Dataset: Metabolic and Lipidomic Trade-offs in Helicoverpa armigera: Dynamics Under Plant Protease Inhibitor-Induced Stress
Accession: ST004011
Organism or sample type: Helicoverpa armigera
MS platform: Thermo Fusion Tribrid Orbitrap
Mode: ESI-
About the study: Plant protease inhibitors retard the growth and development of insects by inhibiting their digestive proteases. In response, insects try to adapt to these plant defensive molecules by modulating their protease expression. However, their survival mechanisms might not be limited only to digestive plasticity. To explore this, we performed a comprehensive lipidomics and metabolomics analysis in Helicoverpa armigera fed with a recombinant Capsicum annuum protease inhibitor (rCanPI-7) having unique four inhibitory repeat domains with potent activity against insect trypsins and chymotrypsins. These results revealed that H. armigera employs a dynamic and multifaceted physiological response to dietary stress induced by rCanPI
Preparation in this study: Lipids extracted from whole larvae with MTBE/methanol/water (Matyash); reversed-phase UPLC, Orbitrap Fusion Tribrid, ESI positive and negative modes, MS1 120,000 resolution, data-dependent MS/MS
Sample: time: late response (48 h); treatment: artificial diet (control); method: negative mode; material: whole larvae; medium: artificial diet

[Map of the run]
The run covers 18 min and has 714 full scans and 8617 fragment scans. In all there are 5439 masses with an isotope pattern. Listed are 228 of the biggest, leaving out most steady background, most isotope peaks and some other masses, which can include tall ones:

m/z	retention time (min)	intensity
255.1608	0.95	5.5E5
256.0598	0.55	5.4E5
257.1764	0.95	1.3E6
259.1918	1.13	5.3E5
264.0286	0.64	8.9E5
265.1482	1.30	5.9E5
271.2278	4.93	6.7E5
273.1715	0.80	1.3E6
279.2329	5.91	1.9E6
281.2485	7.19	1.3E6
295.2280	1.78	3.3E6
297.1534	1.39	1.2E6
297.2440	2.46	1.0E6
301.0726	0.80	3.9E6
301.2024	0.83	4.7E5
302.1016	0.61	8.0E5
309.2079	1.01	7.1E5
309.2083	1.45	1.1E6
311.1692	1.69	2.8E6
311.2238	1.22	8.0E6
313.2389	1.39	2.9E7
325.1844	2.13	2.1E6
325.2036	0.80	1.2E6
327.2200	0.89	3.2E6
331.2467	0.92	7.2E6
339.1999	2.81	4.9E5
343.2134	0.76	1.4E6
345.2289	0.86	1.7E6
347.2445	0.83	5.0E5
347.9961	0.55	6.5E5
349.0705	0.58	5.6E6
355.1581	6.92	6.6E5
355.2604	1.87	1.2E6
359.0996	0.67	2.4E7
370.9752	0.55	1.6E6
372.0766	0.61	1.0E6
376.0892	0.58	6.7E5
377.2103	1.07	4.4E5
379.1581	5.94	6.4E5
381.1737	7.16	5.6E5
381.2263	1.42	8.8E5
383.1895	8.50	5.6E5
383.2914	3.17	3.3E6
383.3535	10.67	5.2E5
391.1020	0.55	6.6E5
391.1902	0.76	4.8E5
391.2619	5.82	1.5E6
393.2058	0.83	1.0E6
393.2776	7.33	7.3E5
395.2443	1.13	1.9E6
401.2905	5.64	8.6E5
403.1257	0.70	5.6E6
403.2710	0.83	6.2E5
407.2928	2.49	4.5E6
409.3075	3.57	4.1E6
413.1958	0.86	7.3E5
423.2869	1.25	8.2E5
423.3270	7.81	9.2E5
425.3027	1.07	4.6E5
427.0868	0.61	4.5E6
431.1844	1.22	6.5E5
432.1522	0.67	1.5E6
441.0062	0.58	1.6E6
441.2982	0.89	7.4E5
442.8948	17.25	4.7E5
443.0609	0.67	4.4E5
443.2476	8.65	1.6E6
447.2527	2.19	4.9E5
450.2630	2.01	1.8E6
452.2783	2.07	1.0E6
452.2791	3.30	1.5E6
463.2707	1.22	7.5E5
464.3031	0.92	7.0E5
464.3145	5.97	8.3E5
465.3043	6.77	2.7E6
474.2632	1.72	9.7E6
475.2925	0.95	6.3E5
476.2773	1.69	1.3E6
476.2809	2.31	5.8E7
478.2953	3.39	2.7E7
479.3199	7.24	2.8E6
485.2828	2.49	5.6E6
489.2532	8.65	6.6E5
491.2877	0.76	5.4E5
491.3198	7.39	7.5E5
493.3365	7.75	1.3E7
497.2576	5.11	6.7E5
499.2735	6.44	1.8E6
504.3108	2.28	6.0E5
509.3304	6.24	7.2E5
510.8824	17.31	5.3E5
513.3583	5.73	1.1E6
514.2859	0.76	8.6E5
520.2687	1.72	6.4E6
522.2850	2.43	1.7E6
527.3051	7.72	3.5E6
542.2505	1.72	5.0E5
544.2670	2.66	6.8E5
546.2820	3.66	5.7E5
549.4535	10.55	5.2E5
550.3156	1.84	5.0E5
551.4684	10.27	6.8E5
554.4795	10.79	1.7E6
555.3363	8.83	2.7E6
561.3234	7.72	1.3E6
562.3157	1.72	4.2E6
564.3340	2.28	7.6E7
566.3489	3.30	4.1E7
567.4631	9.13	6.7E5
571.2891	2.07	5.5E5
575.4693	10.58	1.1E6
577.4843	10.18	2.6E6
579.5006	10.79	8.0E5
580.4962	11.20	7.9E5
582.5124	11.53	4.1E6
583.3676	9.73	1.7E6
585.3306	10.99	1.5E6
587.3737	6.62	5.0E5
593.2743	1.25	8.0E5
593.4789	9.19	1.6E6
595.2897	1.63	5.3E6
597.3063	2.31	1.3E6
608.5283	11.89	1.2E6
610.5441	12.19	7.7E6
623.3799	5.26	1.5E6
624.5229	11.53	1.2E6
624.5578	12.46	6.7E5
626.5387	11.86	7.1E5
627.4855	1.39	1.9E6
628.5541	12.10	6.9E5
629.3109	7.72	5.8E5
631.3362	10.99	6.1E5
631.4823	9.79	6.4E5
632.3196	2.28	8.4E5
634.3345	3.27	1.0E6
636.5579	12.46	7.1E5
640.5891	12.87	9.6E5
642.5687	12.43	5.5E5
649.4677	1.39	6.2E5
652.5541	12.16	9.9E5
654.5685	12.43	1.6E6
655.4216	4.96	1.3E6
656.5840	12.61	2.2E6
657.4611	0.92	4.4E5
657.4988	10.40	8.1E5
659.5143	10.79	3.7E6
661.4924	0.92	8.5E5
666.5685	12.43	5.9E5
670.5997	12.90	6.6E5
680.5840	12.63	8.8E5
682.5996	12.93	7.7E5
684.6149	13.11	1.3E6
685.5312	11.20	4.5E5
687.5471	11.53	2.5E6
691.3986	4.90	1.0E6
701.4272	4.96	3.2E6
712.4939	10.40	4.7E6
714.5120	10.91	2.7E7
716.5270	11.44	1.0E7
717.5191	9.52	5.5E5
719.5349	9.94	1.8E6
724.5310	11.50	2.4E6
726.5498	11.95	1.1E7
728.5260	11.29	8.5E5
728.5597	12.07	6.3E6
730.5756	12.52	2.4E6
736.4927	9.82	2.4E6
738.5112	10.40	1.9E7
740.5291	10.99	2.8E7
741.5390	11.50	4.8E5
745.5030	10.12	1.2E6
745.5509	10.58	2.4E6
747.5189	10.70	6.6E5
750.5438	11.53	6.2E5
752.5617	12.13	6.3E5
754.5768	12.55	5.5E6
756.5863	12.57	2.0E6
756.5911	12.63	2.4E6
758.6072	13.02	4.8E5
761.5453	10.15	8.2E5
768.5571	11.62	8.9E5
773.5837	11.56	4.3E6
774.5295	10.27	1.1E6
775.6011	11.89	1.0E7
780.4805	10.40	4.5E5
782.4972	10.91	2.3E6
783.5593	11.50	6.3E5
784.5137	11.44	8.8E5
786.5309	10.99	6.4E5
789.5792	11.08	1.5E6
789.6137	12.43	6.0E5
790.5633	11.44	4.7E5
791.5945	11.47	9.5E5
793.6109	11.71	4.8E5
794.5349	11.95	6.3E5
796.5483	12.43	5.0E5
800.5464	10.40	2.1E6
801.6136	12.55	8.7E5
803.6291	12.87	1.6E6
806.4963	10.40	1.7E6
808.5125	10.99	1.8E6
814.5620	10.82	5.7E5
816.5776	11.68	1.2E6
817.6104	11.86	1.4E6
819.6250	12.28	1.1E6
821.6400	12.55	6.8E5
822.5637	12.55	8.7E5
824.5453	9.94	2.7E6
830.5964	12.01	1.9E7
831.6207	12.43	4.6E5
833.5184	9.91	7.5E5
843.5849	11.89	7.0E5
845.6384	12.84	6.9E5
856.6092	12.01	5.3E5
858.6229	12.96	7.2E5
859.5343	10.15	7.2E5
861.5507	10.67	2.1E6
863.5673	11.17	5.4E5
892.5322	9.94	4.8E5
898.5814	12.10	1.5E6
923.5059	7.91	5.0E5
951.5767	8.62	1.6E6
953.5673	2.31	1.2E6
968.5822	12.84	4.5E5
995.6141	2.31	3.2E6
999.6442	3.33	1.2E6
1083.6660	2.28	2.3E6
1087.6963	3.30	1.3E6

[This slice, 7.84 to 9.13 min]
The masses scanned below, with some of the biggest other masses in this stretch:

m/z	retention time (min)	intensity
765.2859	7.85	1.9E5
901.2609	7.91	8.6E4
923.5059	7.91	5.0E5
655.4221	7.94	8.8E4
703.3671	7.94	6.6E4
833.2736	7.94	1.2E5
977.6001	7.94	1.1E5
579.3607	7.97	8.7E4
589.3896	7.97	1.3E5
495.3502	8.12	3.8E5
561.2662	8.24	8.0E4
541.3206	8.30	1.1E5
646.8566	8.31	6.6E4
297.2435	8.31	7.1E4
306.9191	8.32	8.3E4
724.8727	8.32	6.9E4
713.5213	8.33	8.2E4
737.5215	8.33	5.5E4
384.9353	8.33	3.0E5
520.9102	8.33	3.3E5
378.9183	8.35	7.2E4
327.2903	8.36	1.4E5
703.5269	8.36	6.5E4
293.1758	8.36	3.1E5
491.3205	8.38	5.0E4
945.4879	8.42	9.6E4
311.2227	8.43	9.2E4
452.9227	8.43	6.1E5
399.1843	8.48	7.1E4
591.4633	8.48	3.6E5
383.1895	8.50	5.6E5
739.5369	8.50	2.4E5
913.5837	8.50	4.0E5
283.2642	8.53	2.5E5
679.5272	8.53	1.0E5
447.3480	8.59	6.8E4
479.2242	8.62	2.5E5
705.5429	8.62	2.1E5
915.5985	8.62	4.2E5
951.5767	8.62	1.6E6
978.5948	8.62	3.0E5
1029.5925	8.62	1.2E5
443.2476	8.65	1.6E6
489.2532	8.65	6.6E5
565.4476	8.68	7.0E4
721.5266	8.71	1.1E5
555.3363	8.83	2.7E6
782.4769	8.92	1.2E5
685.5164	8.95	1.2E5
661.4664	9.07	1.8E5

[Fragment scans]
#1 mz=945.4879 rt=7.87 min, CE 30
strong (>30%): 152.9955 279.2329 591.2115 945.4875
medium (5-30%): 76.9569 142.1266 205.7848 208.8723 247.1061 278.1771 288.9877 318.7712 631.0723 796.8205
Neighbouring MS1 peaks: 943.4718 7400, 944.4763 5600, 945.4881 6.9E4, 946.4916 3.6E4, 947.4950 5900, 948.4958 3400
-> DLCL 36:4, CCCCCC=CC=CCCCCCCCCC(=O)OCC(O)COP(=O)(O)OCC(O)COP(=O)(O)OCC(O)COC(=O)CCCCCCCCC=CC=CCCCCC or a close isomer (C45H82O15P2, [M+Na-2H]-). (p = 0.92). Class: Glycerophospholipids. Another ion of the same compound would help confirm this.
Fragment ions:
279.2329 = C18H31O2-
945.4875 = C45H80NaO15P2- (precursor)

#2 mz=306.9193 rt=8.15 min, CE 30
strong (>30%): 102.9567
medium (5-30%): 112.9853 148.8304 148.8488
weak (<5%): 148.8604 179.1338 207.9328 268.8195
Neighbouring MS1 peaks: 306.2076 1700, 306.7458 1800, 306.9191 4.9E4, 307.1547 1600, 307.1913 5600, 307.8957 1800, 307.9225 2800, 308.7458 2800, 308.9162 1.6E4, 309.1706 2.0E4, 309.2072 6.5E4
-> Reads as inorganic or metal-containing ion. (p = 0.80)

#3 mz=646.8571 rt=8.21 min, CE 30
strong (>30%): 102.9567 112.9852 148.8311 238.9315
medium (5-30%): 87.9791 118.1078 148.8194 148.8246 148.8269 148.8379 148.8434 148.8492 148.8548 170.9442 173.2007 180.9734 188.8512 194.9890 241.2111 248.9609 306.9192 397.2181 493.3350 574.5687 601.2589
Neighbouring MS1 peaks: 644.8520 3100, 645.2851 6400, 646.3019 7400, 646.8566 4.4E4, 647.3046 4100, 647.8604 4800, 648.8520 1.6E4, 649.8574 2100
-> Reads as inorganic or metal-containing ion. (p = 0.80)

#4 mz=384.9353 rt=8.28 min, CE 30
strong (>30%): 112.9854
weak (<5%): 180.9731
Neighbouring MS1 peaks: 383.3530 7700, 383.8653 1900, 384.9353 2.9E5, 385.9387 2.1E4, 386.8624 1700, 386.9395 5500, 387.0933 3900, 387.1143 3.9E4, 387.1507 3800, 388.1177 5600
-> Probably not a sample metabolite as such: salt cluster ion, C6O6F9Na2-. (p = 0.96)

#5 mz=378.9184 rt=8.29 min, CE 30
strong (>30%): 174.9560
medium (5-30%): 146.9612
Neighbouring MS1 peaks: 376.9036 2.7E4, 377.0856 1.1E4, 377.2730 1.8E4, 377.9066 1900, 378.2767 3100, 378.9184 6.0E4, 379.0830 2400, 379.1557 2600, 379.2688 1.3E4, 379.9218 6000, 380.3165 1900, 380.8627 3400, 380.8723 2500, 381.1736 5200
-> Reads as inorganic or metal-containing ion. (p = 0.65)

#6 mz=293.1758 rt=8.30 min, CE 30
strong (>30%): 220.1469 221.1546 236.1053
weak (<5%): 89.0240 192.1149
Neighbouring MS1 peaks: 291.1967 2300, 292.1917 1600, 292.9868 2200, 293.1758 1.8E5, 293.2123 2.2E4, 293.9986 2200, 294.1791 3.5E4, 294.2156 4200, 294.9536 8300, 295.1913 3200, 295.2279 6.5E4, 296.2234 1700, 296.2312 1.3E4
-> Tentative formulas, best first: C17H25O4- 0.89. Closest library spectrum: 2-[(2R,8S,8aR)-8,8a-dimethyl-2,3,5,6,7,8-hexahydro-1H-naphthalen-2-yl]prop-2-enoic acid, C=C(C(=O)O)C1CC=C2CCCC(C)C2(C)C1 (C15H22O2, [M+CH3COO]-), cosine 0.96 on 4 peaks; too weak to name it.

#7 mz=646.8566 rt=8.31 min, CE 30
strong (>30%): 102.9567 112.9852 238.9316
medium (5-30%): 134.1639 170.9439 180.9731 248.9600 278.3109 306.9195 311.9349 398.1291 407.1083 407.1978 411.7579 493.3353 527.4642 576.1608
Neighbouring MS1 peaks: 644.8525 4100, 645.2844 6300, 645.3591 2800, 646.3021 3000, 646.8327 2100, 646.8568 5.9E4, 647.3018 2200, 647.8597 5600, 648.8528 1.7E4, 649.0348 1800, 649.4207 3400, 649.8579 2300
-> Reads as inorganic or metal-containing ion. (p = 0.80)

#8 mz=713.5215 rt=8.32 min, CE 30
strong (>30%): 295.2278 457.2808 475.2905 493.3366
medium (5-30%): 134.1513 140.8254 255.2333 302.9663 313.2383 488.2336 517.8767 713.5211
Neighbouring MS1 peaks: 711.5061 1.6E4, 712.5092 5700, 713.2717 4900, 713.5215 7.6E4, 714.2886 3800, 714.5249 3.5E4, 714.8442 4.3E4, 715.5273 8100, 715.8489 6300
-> C40H73O10-; most likely C40H74O10 as [M-H]-. No structure assigned. (p = 0.75).
Fragment ions:
255.2333 = C16H31O2-
295.2278 = C18H31O3-
313.2383 = C18H33O4-
457.2808 = C24H41O8-
475.2905 = C24H43O9-
493.3366 = C25H49O9-
713.5211 = C40H73O10- (precursor)

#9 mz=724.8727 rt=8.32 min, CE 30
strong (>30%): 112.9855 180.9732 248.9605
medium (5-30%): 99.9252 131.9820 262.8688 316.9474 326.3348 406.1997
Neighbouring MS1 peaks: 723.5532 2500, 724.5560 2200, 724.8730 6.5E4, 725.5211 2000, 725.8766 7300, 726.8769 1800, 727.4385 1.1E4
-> Probably not a sample metabolite as such: salt cluster ion, C11H7O18F6Na8-. (p = 0.87)

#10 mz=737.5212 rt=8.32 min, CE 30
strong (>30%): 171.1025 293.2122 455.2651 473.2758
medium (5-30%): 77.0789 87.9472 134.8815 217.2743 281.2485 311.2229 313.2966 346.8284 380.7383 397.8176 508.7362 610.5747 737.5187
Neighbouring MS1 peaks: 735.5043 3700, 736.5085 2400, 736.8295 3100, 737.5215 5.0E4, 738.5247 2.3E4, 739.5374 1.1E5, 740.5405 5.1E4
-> Tentative formulas, best first: C42H73O10- 0.67. The first would be C42H74O10 as [M-H]-. If C42H73O10-: peaks explained: 473.2758 C24H41O9-, 455.2651 C24H39O8-, 311.2229 C18H31O4-, 293.2122 C18H29O3-, 281.2485 C18H33O2-, 171.1025 C9H15O3-. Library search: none.

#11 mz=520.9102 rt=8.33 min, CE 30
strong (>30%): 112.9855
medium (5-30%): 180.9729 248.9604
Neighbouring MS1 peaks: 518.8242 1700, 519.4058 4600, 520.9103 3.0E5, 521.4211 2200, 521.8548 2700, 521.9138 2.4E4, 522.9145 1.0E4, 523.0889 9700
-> Reads as inorganic or metal-containing ion. (p = 0.80)

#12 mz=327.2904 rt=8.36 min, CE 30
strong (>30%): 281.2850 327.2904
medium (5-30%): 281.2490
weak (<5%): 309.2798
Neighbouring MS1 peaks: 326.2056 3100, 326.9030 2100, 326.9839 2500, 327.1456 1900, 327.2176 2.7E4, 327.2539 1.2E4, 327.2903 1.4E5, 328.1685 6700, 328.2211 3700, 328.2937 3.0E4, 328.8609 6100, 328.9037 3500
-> The ion is C20H39O3-. (p = 1.00). Class: Fatty Acyls.
Fragment ions:
281.2490 = C18H33O2- (loss of C2H6O)
281.2850 = C19H37O- (loss of CH2O2)
327.2904 = C20H39O3- (precursor)

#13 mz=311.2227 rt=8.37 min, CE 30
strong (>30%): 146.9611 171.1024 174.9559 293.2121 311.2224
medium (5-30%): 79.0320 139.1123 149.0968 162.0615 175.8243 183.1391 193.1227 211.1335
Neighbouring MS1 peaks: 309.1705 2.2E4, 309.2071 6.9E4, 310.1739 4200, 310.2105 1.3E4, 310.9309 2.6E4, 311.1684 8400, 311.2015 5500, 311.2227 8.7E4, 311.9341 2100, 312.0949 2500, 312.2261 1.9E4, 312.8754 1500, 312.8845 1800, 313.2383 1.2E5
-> Best ion formula, uncertain: C18H31O4-.

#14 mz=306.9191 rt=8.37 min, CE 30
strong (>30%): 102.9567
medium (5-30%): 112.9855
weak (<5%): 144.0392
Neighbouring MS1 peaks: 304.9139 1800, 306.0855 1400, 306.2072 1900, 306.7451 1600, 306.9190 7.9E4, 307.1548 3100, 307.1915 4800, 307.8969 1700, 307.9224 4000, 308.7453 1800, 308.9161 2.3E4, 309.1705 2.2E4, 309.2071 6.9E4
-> Reads as inorganic or metal-containing ion. (p = 0.65)

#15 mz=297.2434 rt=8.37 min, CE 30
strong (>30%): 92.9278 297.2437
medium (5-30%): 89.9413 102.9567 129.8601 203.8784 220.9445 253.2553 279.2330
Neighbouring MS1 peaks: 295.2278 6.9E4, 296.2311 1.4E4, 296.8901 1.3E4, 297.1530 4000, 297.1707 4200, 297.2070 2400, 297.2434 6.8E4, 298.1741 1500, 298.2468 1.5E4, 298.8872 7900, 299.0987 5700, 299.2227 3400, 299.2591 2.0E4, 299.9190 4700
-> Best ion formula, uncertain: C18H33O3-.

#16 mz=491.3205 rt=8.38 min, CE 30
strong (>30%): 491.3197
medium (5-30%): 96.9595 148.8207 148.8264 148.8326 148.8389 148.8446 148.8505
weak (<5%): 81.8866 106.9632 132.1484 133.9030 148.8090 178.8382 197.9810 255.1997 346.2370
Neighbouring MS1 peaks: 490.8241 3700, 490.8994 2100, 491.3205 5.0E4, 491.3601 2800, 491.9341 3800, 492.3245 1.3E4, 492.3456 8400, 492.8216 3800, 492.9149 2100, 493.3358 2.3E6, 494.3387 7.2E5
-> C29H47O4S-; most likely C29H48O4S as [M-H]-. No structure assigned.

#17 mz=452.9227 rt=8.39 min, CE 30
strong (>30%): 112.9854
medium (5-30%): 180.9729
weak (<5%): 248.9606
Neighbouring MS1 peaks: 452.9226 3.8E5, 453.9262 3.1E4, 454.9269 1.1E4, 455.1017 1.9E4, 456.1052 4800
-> Probably not a sample metabolite as such: salt cluster ion, C7H7O14Na6-. (p = 0.96)

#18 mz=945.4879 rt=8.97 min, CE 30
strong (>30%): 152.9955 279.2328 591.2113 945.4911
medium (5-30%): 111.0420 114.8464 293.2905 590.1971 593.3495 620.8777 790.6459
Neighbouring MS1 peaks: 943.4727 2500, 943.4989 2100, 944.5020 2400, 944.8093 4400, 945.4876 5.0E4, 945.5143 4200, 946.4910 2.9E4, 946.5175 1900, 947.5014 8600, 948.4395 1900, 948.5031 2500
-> DLCL 36:4, CCCCCC=CC=CCCCCCCCCC(=O)OCC(O)COP(=O)(O)OCC(O)COP(=O)(O)OCC(O)COC(=O)CCCCCCCCC=CC=CCCCCC or a close isomer (C45H82O15P2, [M+Na-2H]-). (p = 0.90). Class: Glycerophospholipids. Another ion of the same compound would help confirm this.
Fragment ions:
111.0420 = C4H8NaO2-
279.2328 = C18H31O2-
945.4911 = C45H80NaO15P2- (precursor)

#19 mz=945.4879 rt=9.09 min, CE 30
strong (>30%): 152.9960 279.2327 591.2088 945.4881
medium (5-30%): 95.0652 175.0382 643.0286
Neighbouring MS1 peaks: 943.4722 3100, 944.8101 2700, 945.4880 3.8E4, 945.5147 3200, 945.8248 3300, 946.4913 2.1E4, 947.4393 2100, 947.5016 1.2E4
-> DLCL 36:4, CCCCCC=CC=CCCCCCCCCC(=O)OCC(O)COP(=O)(O)OCC(O)COP(=O)(O)OCC(O)COC(=O)CCCCCCCCC=CC=CCCCCC or a close isomer (C45H82O15P2, [M+Na-2H]-). (p = 0.91). Class: Glycerophospholipids. Another ion of the same compound would help confirm this.
Fragment ions:
279.2327 = C18H31O2-
945.4881 = C45H80NaO15P2- (precursor)

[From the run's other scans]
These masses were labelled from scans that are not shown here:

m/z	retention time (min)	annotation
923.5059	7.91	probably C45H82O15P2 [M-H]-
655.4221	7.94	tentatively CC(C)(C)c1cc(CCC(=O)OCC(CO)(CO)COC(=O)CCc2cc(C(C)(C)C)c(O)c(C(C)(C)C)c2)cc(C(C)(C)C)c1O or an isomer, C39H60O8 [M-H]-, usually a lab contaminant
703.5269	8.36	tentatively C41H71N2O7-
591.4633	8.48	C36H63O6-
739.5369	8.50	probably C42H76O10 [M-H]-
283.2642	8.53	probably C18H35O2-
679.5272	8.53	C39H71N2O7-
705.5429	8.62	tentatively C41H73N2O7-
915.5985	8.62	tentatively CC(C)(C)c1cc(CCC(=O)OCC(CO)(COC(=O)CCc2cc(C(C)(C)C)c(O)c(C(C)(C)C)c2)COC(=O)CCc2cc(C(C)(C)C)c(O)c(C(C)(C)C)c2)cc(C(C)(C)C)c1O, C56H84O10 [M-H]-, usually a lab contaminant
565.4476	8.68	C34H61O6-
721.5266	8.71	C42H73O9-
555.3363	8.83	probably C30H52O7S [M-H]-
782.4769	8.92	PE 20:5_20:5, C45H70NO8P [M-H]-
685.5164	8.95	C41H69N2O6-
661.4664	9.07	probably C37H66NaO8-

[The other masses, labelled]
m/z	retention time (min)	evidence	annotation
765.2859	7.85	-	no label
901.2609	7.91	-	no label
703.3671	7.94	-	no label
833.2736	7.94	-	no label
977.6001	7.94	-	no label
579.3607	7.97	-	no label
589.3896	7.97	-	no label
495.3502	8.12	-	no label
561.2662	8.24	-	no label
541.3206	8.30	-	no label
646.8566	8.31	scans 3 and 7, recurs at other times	probably an inorganic or metal-containing ion (perhaps background, or a peak's tail)
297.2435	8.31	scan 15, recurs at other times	tentatively C18H33O3- (perhaps background, or a peak's tail)
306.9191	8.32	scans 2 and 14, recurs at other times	probably an inorganic or metal-containing ion (perhaps background, or a peak's tail)
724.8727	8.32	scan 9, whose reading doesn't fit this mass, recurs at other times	no label (perhaps background, or a peak's tail)
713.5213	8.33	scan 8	probably C40H74O10 [M-H]-
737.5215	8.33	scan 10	no label
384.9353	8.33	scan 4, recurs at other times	probably a salt cluster ion (perhaps background, or a peak's tail)
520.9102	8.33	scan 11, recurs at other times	probably an inorganic or metal-containing ion (perhaps background, or a peak's tail)
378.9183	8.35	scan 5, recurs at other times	probably an inorganic or metal-containing ion (perhaps background, or a peak's tail)
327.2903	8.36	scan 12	C20H39O3-
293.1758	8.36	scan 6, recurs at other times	no label (perhaps background, or a peak's tail)
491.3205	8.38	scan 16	probably C29H48O4S [M-H]-
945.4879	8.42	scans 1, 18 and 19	likely DLCL 36:4 or an isomer, C45H82O15P2 [M+Na-2H]-
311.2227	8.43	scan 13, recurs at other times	tentatively C18H31O4- (perhaps background, or a peak's tail)
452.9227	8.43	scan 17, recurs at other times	probably a salt cluster ion (perhaps background, or a peak's tail)
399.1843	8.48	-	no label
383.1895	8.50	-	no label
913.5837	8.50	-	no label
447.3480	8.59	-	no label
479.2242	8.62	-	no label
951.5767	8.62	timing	probably [M+Cl]- of the molecule that gives 915.5985 (C56H84O10), usually a lab contaminant
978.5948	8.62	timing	probably [M+NO3]- of the molecule that gives 915.5985 (C56H84O10), usually a lab contaminant
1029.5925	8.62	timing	probably [M+CF3COO]- of the molecule that gives 915.5985 (C56H84O10), usually a lab contaminant
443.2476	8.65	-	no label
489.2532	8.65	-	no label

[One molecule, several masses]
- At 8.62 min, 4 masses probably come from one molecule, tentatively CC(C)(C)c1cc(CCC(=O)OCC(CO)(COC(=O)CCc2cc(C(C)(C)C)c(O)c(C(C)(C)C)c2)COC(=O)CCc2cc(C(C)(C)C)c(O)c(C(C)(C)C)c2)cc(C(C)(C)C)c1O (C56H84O10), usually a lab contaminant: 915.5985 [M-H]-, 951.5767 [M+Cl]-, 978.5948 [M+NO3]- and 1029.5925 [M+CF3COO]-.